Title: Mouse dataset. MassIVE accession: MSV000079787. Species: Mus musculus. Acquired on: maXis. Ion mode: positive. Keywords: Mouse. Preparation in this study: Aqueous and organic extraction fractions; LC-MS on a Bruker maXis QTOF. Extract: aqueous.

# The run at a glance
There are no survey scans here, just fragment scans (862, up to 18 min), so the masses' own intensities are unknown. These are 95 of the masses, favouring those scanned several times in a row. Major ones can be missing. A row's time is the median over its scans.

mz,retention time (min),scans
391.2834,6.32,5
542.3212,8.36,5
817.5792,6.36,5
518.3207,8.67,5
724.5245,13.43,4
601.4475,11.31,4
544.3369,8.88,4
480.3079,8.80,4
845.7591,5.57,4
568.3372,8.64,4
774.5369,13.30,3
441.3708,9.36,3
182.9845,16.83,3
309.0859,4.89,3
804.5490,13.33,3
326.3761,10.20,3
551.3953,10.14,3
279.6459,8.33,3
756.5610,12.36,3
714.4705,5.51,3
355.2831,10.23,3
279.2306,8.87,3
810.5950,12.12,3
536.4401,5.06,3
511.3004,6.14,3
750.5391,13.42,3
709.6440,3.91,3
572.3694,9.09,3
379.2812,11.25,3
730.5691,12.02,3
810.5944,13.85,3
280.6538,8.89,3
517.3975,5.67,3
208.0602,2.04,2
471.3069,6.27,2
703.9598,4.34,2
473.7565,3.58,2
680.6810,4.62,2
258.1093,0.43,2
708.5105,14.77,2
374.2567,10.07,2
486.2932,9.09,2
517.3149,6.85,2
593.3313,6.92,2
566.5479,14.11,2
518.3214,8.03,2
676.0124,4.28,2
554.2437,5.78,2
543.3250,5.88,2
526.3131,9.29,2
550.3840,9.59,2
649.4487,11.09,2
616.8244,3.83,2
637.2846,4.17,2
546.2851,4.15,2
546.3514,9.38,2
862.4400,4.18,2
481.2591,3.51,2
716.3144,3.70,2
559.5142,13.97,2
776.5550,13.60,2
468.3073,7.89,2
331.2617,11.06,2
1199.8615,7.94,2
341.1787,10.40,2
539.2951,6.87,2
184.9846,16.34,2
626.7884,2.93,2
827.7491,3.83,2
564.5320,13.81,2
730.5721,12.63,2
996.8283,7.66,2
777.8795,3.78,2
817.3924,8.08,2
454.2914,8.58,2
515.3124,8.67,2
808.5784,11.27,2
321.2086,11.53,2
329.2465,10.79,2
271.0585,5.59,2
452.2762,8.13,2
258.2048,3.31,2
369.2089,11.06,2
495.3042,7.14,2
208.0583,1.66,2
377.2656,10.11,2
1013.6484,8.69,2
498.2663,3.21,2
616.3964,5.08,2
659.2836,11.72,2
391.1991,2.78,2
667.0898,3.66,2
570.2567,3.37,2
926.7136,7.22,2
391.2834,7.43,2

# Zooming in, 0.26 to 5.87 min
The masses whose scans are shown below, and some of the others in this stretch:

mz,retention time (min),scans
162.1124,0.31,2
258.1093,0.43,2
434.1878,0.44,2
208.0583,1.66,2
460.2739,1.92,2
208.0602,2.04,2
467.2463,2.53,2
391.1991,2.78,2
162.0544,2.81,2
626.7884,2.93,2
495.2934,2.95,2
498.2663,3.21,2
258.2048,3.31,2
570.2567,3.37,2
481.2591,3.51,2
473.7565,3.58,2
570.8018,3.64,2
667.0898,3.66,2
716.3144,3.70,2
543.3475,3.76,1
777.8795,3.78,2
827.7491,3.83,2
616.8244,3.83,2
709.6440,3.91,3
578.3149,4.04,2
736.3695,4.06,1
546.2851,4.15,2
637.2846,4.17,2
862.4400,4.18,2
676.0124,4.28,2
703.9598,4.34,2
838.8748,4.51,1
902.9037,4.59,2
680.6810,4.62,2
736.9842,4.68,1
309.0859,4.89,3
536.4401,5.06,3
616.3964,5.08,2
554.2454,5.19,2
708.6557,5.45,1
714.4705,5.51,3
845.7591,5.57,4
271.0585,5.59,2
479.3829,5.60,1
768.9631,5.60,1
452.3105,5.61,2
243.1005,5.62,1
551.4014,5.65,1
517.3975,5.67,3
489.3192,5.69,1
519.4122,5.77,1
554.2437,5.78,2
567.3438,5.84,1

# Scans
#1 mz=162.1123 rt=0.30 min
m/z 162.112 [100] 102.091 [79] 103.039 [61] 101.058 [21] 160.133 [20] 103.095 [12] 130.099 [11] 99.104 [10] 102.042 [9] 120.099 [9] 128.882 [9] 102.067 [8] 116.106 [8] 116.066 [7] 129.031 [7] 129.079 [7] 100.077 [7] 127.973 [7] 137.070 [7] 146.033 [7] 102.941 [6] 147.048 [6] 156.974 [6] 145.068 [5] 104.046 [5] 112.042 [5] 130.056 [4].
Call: The ion is C7H16NO3+.
Annotated peaks: 101.058 C5H9O2+ (C2H7NO lost); 102.091 C5H12NO+ (C2H4O2 lost); 103.039 C4H7O3+ (C3H9N lost); 116.106 C6H14NO+ (CH2O2 lost); 162.112 C7H16NO3+ (precursor)

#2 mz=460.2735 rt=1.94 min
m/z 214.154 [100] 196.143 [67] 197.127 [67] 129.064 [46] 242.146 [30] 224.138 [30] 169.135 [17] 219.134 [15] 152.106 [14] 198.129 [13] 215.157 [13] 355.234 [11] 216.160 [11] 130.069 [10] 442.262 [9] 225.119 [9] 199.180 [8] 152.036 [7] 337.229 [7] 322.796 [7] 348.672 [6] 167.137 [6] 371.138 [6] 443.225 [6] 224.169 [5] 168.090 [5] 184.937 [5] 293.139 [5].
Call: Likely formula C20H37N5O7 ([M+H]+, ion C20H38N5O7+).
Annotated peaks: 152.106 C9H14NO+; 196.143 C10H18N3O+; 197.127 C10H17N2O2+; 199.180 C11H23N2O+; 214.154 C10H20N3O2+; 219.134 C9H19N2O4+; 224.138 C11H18N3O2+; 225.119 C6H17N4O5+; 242.146 C6H20N5O5+; 355.234 C17H31N4O4+; 442.262 C20H36N5O6+ (H2O lost)

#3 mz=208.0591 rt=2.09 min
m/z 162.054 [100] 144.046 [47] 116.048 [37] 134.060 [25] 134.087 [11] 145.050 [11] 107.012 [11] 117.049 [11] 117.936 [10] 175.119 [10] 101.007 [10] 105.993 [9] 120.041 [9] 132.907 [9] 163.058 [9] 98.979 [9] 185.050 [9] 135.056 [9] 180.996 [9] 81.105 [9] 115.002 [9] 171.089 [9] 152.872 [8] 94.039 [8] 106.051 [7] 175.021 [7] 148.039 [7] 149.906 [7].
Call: The ion is C10H10NO4+.
Annotated peaks: 115.002 C4H3O4+ (C6H7N lost); 116.048 C8H6N+ (C2H4O4 lost); 134.060 C8H8NO+ (C2H2O3 lost); 148.039 C8H6NO2+ (C2H4O2 lost); 162.054 C9H8NO2+ (CH2O2 lost)

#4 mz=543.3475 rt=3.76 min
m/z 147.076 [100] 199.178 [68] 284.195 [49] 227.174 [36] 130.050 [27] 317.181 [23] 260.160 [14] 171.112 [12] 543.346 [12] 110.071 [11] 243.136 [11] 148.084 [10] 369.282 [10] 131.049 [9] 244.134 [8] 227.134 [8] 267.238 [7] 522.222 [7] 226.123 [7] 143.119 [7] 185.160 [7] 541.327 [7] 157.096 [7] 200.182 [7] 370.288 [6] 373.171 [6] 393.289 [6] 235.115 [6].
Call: Likely formula C25H46N6O7 ([M+H]+, ion C25H47N6O7+).
Annotated peaks: 110.071 C5H8N3+; 130.050 C5H8NO3+; 131.049 C9H7O+; 143.119 C7H15N2O+; 147.076 C5H11N2O3+; 157.096 C7H13N2O2+; 171.112 C8H15N2O2+; 226.123 C15H16NO+; 227.134 C6H19N4O5+; 227.174 C12H23N2O2+; 235.115 C6H15N6O4+; 244.134 C15H18NO2+; 260.160 C11H22N3O4+; 284.195 C14H26N3O3+; 317.181 C13H25N4O5+; 369.282 C14H37N6O5+; 373.171 C15H25N4O7+; 543.346 C25H47N6O7+ (precursor)

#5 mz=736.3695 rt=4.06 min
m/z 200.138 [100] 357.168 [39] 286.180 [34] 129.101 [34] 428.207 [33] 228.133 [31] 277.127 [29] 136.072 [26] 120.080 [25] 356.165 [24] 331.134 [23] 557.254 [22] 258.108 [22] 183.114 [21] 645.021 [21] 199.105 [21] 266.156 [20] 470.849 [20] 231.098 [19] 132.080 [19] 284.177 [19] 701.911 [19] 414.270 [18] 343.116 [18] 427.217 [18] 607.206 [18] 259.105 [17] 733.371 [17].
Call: Fragments with one fitting formula: 132.080 C9H10N+, 120.080 C8H10N+. Possible markers: 120.080 (phenylalanine immonium). Formula: undetermined. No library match.

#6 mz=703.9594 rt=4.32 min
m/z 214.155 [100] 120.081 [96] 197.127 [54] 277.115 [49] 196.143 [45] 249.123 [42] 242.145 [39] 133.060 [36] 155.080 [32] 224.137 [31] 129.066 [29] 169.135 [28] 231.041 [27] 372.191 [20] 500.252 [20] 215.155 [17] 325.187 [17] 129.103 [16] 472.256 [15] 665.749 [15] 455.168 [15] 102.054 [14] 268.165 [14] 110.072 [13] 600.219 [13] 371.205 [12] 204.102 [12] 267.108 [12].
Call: Formula C18H21BrFN3O18 ([M+K]+), rings plus double bonds: 9. No structure assigned.
Annotated peaks: 102.054 C4H8NO2+; 129.066 C5H9N2O2+; 129.103 C6H13N2O+; 133.060 C4H9N2O3+; 155.080 C7H11N2O2+; 196.143 C10H18N3O+; 197.127 C10H17N2O2+; 214.155 C10H20N3O2+; 224.137 C11H18N3O2+

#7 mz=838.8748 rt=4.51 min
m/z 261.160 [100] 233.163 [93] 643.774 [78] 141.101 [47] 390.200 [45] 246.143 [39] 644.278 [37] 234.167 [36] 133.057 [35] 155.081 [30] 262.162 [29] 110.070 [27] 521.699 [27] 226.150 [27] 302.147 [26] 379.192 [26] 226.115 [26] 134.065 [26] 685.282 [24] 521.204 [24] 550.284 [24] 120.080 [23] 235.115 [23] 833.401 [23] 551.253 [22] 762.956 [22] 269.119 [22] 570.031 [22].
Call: Fragments with one fitting formula: 120.080 C8H10N+. Possible markers: 120.080 (phenylalanine immonium). Formula: undetermined. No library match.

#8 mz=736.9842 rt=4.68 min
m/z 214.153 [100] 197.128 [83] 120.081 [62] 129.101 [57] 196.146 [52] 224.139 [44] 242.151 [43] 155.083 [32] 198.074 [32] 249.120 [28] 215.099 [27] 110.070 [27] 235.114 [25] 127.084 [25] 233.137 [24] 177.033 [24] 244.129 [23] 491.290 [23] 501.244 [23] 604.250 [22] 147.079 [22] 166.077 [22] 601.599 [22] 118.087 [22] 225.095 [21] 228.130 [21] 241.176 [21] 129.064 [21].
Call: Fragments with one fitting formula: 120.081 C8H10N+, 118.087 C5H12NO2+. Possible markers: 120.081 (phenylalanine immonium). Formula: undetermined. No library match.

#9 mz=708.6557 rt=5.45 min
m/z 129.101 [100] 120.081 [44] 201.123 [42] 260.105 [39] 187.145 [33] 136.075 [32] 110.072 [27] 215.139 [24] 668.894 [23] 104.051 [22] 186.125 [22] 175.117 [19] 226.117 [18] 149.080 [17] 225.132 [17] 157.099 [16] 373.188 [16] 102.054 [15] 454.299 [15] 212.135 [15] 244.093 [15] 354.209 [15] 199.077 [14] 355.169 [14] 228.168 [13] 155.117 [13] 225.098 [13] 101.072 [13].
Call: Fragments with one fitting formula: 120.081 C8H10N+, 102.054 C4H8NO2+, 101.072 C4H9N2O+. Possible markers: 120.081 (phenylalanine immonium). Formula: undetermined. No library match.

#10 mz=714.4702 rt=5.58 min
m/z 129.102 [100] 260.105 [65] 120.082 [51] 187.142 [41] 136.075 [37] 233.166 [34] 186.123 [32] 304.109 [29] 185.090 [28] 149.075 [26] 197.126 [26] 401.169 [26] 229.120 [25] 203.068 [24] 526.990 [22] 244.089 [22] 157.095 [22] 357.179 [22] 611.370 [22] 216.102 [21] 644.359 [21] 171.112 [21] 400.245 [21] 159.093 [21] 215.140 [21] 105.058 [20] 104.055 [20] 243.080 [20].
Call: Fragments with one fitting formula: 120.082 C8H10N+. Possible markers: 120.082 (phenylalanine immonium). Formula: undetermined. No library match.

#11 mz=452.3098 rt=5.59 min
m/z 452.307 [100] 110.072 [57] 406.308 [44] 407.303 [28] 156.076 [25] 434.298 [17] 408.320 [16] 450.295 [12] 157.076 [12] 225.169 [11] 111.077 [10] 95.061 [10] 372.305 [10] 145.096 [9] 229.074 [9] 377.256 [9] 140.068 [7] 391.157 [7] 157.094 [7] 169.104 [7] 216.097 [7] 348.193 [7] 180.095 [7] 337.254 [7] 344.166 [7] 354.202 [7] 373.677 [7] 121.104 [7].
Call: Likely formula C24H41N3O5 ([M+H]+, ion C24H42N3O5+).
Annotated peaks: 95.061 C5H7N2+; 110.072 C5H8N3+; 145.096 C6H13N2O2+; 156.076 C6H10N3O2+; 157.076 C10H9N2+; 216.097 C8H14N3O4+; 348.193 C20H28O5+•; 354.202 C17H28N3O5+ (C7H14 lost); 377.256 C22H35NO4+•; 406.308 C23H40N3O3+ (CH2O2 lost); 408.320 C23H42N3O3+ (CO2 lost); 434.298 C24H40N3O4+ (H2O lost); 452.307 C24H42N3O5+ (precursor)
Candidates for C24H41N3O5 [M+H]+, with the chance of each: 0.10 O=C(O)CCCCCCCCCCCCCCCCC(=O)NC(Cc1cnc[nH]1)C(=O)O (in silico); 0.90 not listed

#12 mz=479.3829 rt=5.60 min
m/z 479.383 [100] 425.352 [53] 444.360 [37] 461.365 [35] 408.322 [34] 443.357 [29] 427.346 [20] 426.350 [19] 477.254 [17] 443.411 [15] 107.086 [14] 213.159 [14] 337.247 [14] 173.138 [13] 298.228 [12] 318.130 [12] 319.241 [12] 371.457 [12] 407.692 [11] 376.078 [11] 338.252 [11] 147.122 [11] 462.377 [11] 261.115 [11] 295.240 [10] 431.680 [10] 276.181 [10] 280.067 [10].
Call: Best ion formula, uncertain: C28H51N2O4+.

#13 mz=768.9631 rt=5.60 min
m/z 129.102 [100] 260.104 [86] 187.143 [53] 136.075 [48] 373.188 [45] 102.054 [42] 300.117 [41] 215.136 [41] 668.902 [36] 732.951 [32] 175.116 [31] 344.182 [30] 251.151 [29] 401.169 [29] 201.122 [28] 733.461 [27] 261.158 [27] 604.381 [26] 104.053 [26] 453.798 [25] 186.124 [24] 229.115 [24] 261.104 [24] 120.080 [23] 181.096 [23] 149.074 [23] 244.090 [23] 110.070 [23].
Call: Fragments with one fitting formula: 129.102 C6H13N2O+, 102.054 C4H8NO2+. Formula: undetermined. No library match.

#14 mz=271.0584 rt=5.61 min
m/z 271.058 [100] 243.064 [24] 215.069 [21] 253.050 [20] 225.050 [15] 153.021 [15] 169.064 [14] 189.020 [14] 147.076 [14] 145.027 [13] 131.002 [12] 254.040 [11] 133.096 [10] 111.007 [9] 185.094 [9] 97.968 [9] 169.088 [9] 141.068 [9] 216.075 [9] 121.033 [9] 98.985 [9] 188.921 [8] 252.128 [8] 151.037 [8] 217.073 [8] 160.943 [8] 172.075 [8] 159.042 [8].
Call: The ion is C15H11O5+.

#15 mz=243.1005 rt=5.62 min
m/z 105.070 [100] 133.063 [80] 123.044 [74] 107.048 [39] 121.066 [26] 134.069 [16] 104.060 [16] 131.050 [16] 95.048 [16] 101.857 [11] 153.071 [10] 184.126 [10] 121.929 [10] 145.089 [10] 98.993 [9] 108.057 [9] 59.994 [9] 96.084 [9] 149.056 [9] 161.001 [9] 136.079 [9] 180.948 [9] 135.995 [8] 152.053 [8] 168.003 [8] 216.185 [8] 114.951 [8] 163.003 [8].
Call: Tentatively Equol, Oc1ccc(C2COc3cc(O)ccc3C2)cc1 (C15H14O3, [M+H]+).
Annotated peaks: 95.048 C6H7O+; 105.070 C8H9+; 107.048 C7H7O+; 123.044 C7H7O2+; 131.050 C9H7O+
Candidates for C15H14O3 [M+H]+, with the chance of each: 0.58 Equol, Oc1ccc(C2COc3cc(O)ccc3C2)cc1; 0.09 3-(3-hydroxyphenyl)-3,4-dihydro-2H-1-benzopyran-7-ol, Oc1cccc(C2COc3cc(O)ccc3C2)c1; 0.33 not listed

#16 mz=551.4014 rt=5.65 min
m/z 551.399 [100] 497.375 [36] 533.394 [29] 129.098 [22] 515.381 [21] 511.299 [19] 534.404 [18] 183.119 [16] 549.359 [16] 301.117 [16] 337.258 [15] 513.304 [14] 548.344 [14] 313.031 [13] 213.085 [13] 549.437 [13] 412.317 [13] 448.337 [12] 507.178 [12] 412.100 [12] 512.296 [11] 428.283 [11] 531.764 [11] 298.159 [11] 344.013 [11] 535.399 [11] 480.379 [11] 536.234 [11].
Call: Best ion formula, uncertain: C31H55N2O6+. This scan alone may not settle the call.

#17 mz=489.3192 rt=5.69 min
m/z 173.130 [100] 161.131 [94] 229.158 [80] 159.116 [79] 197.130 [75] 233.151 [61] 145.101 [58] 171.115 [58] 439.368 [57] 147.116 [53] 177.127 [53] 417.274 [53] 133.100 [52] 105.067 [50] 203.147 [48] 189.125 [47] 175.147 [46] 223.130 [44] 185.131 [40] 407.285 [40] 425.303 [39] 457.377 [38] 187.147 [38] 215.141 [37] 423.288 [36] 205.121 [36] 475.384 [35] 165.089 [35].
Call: The ion is C29H45O6+. This scan alone may not settle the call.

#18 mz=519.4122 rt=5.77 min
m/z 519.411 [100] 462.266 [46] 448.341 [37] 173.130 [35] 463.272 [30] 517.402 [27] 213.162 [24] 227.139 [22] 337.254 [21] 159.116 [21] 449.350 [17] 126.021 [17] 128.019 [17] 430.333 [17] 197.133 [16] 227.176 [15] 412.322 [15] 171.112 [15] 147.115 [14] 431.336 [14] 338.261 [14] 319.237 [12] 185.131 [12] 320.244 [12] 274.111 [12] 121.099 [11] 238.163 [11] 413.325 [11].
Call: Formula: undetermined. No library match.

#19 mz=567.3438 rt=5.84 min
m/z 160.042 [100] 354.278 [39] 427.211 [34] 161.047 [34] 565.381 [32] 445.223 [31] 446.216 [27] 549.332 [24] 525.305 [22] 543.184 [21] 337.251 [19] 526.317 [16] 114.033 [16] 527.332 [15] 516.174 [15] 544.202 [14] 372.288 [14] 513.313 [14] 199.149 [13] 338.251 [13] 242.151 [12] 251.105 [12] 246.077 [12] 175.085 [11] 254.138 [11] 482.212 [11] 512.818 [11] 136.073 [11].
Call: Neutral losses: H2O to 549.332, 3 H2O to 513.313. Formula: undetermined. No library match.

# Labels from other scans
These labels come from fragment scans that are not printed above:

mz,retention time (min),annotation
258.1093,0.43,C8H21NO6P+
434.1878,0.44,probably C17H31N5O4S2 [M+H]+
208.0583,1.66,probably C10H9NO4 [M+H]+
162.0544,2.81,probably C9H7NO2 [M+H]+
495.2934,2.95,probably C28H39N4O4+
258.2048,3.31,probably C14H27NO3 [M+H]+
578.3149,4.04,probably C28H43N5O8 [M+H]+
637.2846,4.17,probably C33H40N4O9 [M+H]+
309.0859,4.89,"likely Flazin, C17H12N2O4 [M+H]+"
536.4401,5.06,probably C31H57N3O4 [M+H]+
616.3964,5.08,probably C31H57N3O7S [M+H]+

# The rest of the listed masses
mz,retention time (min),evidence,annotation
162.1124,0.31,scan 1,C7H16NO3+
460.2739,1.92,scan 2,probably C20H37N5O7 [M+H]+
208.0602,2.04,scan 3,C10H10NO4+
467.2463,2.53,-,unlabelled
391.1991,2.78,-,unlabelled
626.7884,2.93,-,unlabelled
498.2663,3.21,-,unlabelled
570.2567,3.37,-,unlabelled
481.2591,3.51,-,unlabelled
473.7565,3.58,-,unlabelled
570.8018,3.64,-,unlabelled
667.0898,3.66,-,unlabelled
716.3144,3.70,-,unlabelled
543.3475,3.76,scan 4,probably C25H46N6O7 [M+H]+
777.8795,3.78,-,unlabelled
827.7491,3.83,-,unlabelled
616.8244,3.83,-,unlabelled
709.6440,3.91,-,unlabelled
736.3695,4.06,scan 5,unlabelled
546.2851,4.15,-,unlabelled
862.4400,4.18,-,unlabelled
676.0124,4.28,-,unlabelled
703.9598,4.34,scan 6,probably C18H21BrFN3O18 [M+K]+
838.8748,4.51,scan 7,unlabelled
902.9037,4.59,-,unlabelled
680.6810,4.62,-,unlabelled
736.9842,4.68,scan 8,unlabelled
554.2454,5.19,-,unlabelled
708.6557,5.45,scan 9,unlabelled
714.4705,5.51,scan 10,unlabelled
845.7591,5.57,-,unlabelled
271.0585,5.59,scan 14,probably C15H11O5+
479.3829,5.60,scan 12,tentatively C28H51N2O4+
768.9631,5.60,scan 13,unlabelled
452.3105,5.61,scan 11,probably C24H41N3O5 [M+H]+
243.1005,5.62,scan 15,"tentatively Equol, C15H14O3 [M+H]+"
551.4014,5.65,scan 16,tentatively C31H55N2O6+
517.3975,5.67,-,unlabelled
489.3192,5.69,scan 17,probably C29H45O6+
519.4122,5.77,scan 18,unlabelled
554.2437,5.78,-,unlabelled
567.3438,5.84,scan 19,unlabelled